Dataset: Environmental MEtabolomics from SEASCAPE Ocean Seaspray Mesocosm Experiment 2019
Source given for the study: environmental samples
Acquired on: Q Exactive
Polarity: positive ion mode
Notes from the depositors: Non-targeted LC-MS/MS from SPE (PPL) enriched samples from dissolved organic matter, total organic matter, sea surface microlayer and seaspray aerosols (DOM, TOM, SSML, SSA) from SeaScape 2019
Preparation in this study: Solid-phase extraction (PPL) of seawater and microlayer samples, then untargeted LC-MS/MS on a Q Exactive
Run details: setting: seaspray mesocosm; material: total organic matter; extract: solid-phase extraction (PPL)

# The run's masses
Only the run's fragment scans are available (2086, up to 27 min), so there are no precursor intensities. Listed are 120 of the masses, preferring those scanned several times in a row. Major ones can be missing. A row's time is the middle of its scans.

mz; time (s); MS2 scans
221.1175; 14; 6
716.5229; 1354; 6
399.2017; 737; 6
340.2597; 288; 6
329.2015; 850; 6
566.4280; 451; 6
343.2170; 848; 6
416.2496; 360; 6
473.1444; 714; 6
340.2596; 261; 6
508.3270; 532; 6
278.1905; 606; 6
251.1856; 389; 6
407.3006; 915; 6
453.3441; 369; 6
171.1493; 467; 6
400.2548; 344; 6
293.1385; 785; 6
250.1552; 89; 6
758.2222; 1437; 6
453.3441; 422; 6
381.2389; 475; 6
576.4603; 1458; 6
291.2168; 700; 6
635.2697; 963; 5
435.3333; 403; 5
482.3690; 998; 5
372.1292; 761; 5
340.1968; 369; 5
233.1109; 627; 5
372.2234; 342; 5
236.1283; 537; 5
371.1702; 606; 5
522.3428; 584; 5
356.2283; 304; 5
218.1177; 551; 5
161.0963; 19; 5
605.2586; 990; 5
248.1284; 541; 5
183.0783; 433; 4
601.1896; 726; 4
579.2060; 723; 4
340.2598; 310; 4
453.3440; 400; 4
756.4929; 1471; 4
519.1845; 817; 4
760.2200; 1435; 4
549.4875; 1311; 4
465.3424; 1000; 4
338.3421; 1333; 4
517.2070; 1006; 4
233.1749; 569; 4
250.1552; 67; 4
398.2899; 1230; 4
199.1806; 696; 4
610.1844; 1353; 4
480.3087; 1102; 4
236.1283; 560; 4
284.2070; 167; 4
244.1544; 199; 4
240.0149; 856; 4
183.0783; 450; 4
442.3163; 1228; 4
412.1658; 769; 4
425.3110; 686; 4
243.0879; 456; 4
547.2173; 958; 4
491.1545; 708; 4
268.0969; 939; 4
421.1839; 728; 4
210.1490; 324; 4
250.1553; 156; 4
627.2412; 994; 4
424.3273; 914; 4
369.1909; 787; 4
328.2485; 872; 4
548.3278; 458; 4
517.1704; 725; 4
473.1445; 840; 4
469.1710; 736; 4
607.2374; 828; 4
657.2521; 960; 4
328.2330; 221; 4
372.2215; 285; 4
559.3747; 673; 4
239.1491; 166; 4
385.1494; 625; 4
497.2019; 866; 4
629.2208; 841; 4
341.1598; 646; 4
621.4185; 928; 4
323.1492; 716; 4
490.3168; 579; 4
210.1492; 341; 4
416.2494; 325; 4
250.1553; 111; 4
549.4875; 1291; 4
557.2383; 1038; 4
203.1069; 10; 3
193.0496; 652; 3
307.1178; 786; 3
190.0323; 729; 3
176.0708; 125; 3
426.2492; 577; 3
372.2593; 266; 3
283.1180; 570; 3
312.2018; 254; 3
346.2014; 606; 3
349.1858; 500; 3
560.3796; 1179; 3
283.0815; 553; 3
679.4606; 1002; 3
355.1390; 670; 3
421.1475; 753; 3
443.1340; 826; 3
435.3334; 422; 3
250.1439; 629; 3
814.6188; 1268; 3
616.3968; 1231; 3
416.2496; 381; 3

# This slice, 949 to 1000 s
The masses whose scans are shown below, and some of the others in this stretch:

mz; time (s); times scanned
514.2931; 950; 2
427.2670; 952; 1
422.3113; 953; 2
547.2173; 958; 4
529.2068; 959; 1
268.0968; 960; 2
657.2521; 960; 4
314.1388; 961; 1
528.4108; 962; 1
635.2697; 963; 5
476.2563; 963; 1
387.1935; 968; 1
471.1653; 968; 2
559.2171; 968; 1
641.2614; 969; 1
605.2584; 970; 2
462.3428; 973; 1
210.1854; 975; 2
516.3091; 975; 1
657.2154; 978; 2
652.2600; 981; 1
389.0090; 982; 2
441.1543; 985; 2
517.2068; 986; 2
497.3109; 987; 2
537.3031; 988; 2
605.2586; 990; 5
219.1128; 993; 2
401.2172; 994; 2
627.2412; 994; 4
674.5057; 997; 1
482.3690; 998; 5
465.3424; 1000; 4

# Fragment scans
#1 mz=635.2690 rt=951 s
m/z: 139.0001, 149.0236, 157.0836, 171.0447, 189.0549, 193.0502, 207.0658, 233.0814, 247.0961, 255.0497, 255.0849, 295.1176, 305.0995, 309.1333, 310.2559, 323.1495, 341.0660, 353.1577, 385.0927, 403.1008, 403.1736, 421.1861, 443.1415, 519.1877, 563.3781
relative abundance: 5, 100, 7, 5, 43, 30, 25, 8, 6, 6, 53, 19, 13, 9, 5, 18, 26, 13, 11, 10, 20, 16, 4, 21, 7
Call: Best ion formula, uncertain: C32H43O13+. Another ion of the same compound would help confirm this. Estimated probability 0.70.
Annotated peaks: 149.0236 = C8H5O3+; 171.0447 = C11H7O2+; 189.0549 = C11H9O3+; 193.0502 = C10H9O4+; 207.0658 = C11H11O4+; 233.0814 = C13H13O4+; 247.0961 = C14H15O4+; 255.0497 = C11H11O7+; 295.1176 = C15H19O6+; 309.1333 = C16H21O6+; 323.1495 = C17H23O6+; 341.0660 = C18H13O7+; 385.0927 = C20H17O8+; 421.1861 = C22H29O8+

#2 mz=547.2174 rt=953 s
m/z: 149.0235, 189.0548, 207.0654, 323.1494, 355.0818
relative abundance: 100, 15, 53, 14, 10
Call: Best ion formula, uncertain: C28H35O11+. Estimated probability 0.58.
Annotated peaks: 149.0235 = C8H5O3+; 189.0548 = C11H9O3+; 207.0654 = C11H11O4+; 323.1494 = C17H23O6+; 355.0818 = C19H15O7+

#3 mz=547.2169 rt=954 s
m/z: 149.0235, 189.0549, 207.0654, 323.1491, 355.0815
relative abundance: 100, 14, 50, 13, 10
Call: Best ion formula, uncertain: C28H35O11+. Estimated probability 0.58.
Annotated peaks: 149.0235 = C8H5O3+; 189.0549 = C11H9O3+; 207.0654 = C11H11O4+; 323.1491 = C17H23O6+; 355.0815 = C19H15O7+

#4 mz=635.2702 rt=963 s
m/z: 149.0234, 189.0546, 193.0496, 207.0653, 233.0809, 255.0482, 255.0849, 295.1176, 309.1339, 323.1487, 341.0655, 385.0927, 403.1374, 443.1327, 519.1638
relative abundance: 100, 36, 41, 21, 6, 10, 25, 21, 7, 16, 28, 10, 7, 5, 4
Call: C32H43O13+; most likely C32H42O13 as [M+H]+. No structure assigned. Another ion of the same compound would help confirm this. Estimated probability 0.76.
Annotated peaks: 149.0234 = C8H5O3+; 189.0546 = C11H9O3+; 193.0496 = C10H9O4+; 207.0653 = C11H11O4+; 233.0809 = C13H13O4+; 295.1176 = C15H19O6+; 309.1339 = C16H21O6+; 323.1487 = C17H23O6+; 341.0655 = C18H13O7+; 385.0927 = C20H17O8+; 443.1327 = C23H23O9+; 519.1638 = C29H27O9+

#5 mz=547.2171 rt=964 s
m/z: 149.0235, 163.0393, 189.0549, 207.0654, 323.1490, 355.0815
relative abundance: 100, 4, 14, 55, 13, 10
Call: Best ion formula, uncertain: C28H35O11+. Estimated probability 0.58.
Annotated peaks: 149.0235 = C8H5O3+; 163.0393 = C9H7O3+; 189.0549 = C11H9O3+; 207.0654 = C11H11O4+; 323.1490 = C17H23O6+; 355.0815 = C19H15O7+

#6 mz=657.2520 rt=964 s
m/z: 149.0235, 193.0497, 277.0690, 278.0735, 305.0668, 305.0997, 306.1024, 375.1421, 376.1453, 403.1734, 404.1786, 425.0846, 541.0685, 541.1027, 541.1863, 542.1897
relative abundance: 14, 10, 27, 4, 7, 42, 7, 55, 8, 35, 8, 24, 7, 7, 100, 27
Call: Appears at about the same time as scan 4, and together they fit one molecule, C32H42O13, as [M+H]+ there and [M+Na]+ here. That would make the ion C32H42NaO13+.
Annotated peaks: 149.0235 = C8H5O3+; 193.0497 = C10H9O4+; 277.0690 = C12H14NaO6+; 305.0997 = C14H18NaO6+; 375.1421 = C18H24NaO7+; 403.1734 = C20H28NaO7+; 425.0846 = C20H18NaO9+

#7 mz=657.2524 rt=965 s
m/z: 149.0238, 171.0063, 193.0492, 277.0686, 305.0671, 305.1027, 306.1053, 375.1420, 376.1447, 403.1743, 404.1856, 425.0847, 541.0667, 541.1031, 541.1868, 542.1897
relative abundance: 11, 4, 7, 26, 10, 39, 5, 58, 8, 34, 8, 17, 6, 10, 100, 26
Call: Comes out with scan 4, and the two masses fit one molecule, C32H42O13, as [M+H]+ there and [M+Na]+ here. So this ion is probably C32H42NaO13+.
Annotated peaks: 149.0238 = C8H5O3+; 193.0492 = C10H9O4+; 277.0686 = C12H14NaO6+; 305.1027 = C16H17O6+; 375.1420 = C18H24NaO7+; 403.1743 = C22H27O7+; 425.0847 = C20H18NaO9+

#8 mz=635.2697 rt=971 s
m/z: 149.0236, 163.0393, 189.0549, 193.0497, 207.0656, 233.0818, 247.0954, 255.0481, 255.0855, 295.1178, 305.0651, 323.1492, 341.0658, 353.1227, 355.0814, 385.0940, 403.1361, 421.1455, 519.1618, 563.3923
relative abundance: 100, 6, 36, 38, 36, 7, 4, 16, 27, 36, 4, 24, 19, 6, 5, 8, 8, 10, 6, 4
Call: C32H43O13+; most likely C32H42O13 as [M+H]+. No structure assigned. Another ion of the same compound would help confirm this. Estimated probability 0.87.
Annotated peaks: 149.0236 = C8H5O3+; 163.0393 = C9H7O3+; 189.0549 = C11H9O3+; 193.0497 = C10H9O4+; 207.0656 = C11H11O4+; 233.0818 = C13H13O4+; 255.0855 = C12H15O6+; 295.1178 = C15H19O6+; 305.0651 = C15H13O7+; 323.1492 = C17H23O6+; 341.0658 = C18H13O7+; 353.1227 = C17H21O8+; 355.0814 = C19H15O7+

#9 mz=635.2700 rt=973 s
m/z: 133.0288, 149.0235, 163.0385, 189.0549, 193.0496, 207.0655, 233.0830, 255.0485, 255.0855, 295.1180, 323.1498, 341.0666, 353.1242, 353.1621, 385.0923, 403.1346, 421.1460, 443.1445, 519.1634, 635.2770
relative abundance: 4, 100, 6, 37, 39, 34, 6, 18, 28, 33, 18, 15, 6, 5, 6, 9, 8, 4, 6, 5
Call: C32H43O13+; most likely C32H42O13 as [M+H]+. No structure assigned. Another ion of the same compound would help confirm this. Estimated probability 0.74.
Annotated peaks: 133.0288 = C8H5O2+; 149.0235 = C8H5O3+; 163.0385 = C9H7O3+; 189.0549 = C11H9O3+; 193.0496 = C10H9O4+; 207.0655 = C11H11O4+; 255.0855 = C12H15O6+; 295.1180 = C15H19O6+; 323.1498 = C17H23O6+; 341.0666 = C18H13O7+; 353.1242 = C17H21O8+; 385.0923 = C20H17O8+; 635.2770 = C32H43O13+ precursor

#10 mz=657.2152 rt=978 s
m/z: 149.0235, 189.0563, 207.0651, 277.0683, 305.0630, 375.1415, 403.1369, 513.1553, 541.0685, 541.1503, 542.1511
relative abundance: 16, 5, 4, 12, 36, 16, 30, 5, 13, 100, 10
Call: Best ion formula, uncertain: C31H38NaO14+. A better scan would help confirm this.

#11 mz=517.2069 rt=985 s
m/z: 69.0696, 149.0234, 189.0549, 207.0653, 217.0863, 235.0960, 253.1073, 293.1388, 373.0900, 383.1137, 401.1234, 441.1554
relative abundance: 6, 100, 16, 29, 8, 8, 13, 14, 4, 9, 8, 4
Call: C27H33O10+; most likely C27H32O10 as [M+H]+. No structure assigned. Estimated probability 0.72.
Annotated peaks: 69.0696 = C5H9+; 149.0234 = C8H5O3+; 189.0549 = C11H9O3+; 207.0653 = C11H11O4+; 217.0863 = C13H13O3+; 235.0960 = C13H15O4+; 253.1073 = C13H17O5+; 293.1388 = C16H21O5+; 383.1137 = C21H19O7+; 401.1234 = C21H21O8+; 441.1554 = C24H25O8+ (loss of C3H8O2)

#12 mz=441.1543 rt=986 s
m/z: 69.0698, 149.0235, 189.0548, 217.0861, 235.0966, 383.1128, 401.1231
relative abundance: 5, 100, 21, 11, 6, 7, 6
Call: [M+H]+ of C24H24O8; a weak lead is pharacine, O=C1OCCCCOC(=O)c2ccc(cc2)C(=O)OCCCCOC(=O)c2ccc1cc2 or something close to it. Estimated probability 0.51. Likely class: Benzene and substituted derivatives.
Annotated peaks: 69.0698 = C5H9+; 149.0235 = C8H5O3+; 189.0548 = C11H9O3+; 217.0861 = C13H13O3+; 235.0966 = C13H15O4+; 383.1128 = C21H19O7+ (loss of C3H6O); 401.1231 = C21H21O8+ (loss of C3H4)

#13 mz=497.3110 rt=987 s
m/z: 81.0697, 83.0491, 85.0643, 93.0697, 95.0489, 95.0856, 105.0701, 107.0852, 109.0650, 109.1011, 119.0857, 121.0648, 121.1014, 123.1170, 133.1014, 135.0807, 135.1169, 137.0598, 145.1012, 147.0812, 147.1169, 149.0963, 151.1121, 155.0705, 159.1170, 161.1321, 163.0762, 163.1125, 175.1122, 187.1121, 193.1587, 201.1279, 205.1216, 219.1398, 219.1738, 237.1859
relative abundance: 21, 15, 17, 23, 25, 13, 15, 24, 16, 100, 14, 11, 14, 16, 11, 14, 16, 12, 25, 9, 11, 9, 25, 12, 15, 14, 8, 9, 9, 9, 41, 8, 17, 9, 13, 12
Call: C27H45O8+; most likely C27H44O8 as [M+H]+. No structure assigned. Estimated probability 0.82.
Annotated peaks: 81.0697 = C6H9+; 83.0491 = C5H7O+; 85.0643 = C5H9O+; 93.0697 = C7H9+; 95.0489 = C6H7O+; 95.0856 = C7H11+; 105.0701 = C8H9+; 107.0852 = C8H11+; 109.0650 = C7H9O+; 109.1011 = C8H13+; 119.0857 = C9H11+; 121.0648 = C8H9O+; 121.1014 = C9H13+; 123.1170 = C9H15+; 133.1014 = C10H13+; 135.0807 = C9H11O+; 135.1169 = C10H15+; 137.0598 = C8H9O2+; 145.1012 = C11H13+; 147.0812 = C10H11O+; 147.1169 = C11H15+; 149.0963 = C10H13O+; 151.1121 = C10H15O+; 155.0705 = C8H11O3+; 159.1170 = C12H15+; 161.1321 = C12H17+; 163.0762 = C10H11O2+; 163.1125 = C11H15O+; 175.1122 = C12H15O+; 187.1121 = C13H15O+; 193.1587 = C13H21O+; 201.1279 = C14H17O+; 205.1216 = C13H17O2+; 219.1738 = C15H23O+; 237.1859 = C15H25O2+

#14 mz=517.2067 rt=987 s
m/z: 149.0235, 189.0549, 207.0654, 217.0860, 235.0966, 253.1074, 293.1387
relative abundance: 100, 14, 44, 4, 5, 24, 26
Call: C27H33O10+; most likely C27H32O10 as [M+H]+. No structure assigned. Estimated probability 0.85.
Annotated peaks: 149.0235 = C8H5O3+; 189.0549 = C11H9O3+; 207.0654 = C11H11O4+; 217.0860 = C13H13O3+; 235.0966 = C13H15O4+; 253.1074 = C13H17O5+; 293.1387 = C16H21O5+

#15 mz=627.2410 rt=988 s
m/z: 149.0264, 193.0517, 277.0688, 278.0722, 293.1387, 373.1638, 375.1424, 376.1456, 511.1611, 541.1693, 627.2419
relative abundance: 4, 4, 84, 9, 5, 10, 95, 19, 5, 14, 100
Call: C31H40NaO12+; most likely C31H40O12 as [M+Na]+. No structure assigned. Estimated probability 0.89.
Annotated peaks: 277.0688 = C12H14NaO6+; 293.1387 = C16H21O5+; 373.1638 = C21H25O6+; 375.1424 = C18H24NaO7+; 627.2419 = C31H40NaO12+ precursor

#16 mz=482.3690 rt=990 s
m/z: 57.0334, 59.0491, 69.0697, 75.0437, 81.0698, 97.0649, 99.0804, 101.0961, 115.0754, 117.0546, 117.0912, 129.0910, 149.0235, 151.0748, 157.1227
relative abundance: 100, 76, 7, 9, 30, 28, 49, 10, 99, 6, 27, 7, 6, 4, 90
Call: C24H52NO8+; most likely C24H48O8 as [M+NH4]+. No structure assigned. Estimated probability 0.89. Likely class: Organooxygen compounds.
Ranked candidates for C24H48O8 [M+NH4]+: C=CCOCC(C)OCC(C)OCC(C)OCC(C)OCC(C)OCC(C)OCC(C)O (in silico) 0.22; other 0.78
Annotated peaks: 57.0334 = C3H5O+; 59.0491 = C3H7O+; 69.0697 = C5H9+; 75.0437 = C3H7O2+; 81.0698 = C6H9+; 97.0649 = C6H9O+; 99.0804 = C6H11O+; 101.0961 = C6H13O+; 115.0754 = C6H11O2+; 117.0546 = C5H9O3+; 117.0912 = C6H13O2+; 129.0910 = C7H13O2+; 149.0235 = C8H5O3+; 151.0748 = C9H11O2+; 157.1227 = C9H17O2+

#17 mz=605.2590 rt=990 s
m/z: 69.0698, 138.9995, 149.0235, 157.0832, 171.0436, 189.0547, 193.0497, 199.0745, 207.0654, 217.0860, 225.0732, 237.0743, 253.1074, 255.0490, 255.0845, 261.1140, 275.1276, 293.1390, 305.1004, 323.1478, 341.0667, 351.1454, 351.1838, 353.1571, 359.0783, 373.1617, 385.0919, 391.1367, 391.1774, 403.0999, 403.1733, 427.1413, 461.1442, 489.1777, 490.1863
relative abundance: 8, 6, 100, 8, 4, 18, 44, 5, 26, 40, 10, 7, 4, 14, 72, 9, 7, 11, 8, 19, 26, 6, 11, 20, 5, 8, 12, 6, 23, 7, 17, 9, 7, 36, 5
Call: Appears at about the same time as scan 15, and together they fit one molecule, C31H40O12, as [M+Na]+ there and [M+H]+ here. The ion is then C31H41O12+.
Annotated peaks: 69.0698 = C5H9+; 149.0235 = C8H5O3+; 171.0436 = C11H7O2+; 189.0547 = C11H9O3+; 193.0497 = C10H9O4+; 199.0745 = C13H11O2+; 207.0654 = C11H11O4+; 217.0860 = C13H13O3+; 253.1074 = C13H17O5+; 275.1276 = C16H19O4+; 293.1390 = C16H21O5+; 341.0667 = C18H13O7+; 385.0919 = C20H17O8+; 461.1442 = C23H25O10+

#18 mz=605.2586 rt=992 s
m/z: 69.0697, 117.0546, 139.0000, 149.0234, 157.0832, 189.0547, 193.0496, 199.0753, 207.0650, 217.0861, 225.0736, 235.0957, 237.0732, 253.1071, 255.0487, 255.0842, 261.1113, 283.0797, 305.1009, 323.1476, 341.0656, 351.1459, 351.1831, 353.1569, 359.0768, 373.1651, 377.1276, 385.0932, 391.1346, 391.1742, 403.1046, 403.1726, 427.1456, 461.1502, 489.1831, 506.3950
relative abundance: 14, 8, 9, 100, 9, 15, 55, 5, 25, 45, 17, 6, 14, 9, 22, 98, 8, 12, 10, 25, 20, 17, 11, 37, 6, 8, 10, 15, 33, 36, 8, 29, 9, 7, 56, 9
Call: Appears at about the same time as scan 15, and together they fit one molecule, C31H40O12, as [M+Na]+ there and [M+H]+ here. That would make the ion C31H41O12+.

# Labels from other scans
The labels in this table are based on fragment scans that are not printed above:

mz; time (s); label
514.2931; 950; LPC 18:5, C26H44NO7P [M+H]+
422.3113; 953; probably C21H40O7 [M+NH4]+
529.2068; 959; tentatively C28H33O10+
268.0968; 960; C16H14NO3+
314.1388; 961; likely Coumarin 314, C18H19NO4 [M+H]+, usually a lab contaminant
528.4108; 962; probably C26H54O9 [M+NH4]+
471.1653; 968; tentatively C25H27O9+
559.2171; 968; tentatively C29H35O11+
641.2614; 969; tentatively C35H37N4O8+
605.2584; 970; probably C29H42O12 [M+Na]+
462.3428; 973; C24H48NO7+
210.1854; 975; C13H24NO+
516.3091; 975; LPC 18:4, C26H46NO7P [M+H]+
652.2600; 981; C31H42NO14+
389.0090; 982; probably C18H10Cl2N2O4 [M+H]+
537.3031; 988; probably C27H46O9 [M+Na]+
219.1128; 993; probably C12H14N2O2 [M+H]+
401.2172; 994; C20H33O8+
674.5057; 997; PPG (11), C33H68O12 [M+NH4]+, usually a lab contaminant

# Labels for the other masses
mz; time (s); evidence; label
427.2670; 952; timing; probably [M+Na]+ of the molecule that gives 422.3113 (C21H40O7)
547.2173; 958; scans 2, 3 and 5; tentatively C28H35O11+
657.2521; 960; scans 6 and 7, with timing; probably [M+Na]+ of the molecule that gives 635.2697 (C32H42O13)
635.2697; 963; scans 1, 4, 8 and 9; probably C32H42O13 [M+H]+
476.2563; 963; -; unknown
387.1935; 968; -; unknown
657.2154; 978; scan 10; tentatively C31H38NaO14+
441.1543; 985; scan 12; tentatively pharacine or an isomer, C24H24O8 [M+H]+, usually a lab contaminant
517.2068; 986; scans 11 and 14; probably C27H32O10 [M+H]+
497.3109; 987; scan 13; probably C27H44O8 [M+H]+
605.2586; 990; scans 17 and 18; probably C31H40O12 [M+H]+
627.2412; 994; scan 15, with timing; probably [M+Na]+ of the molecule that gives 605.2586 (C31H40O12)
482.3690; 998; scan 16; probably C24H48O8 [M+NH4]+
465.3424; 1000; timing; probably [M+H]+ of the molecule that gives 482.3690 (C24H48O8)

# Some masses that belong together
- At 953 s, 2 masses probably come from one molecule, C21H40O7: 422.3113 [M+NH4]+ and 427.2670 [M+Na]+.
- At 963 s, 2 masses probably come from one molecule, C32H42O13: 635.2697 [M+H]+ and 657.2521 [M+Na]+.
- At 990 s, 2 masses probably come from one molecule, C31H40O12: 605.2586 [M+H]+ and 627.2412 [M+Na]+.
- At 998 s, 2 masses probably come from one molecule, C24H48O8: 482.3690 [M+NH4]+ and 465.3424 [M+H]+.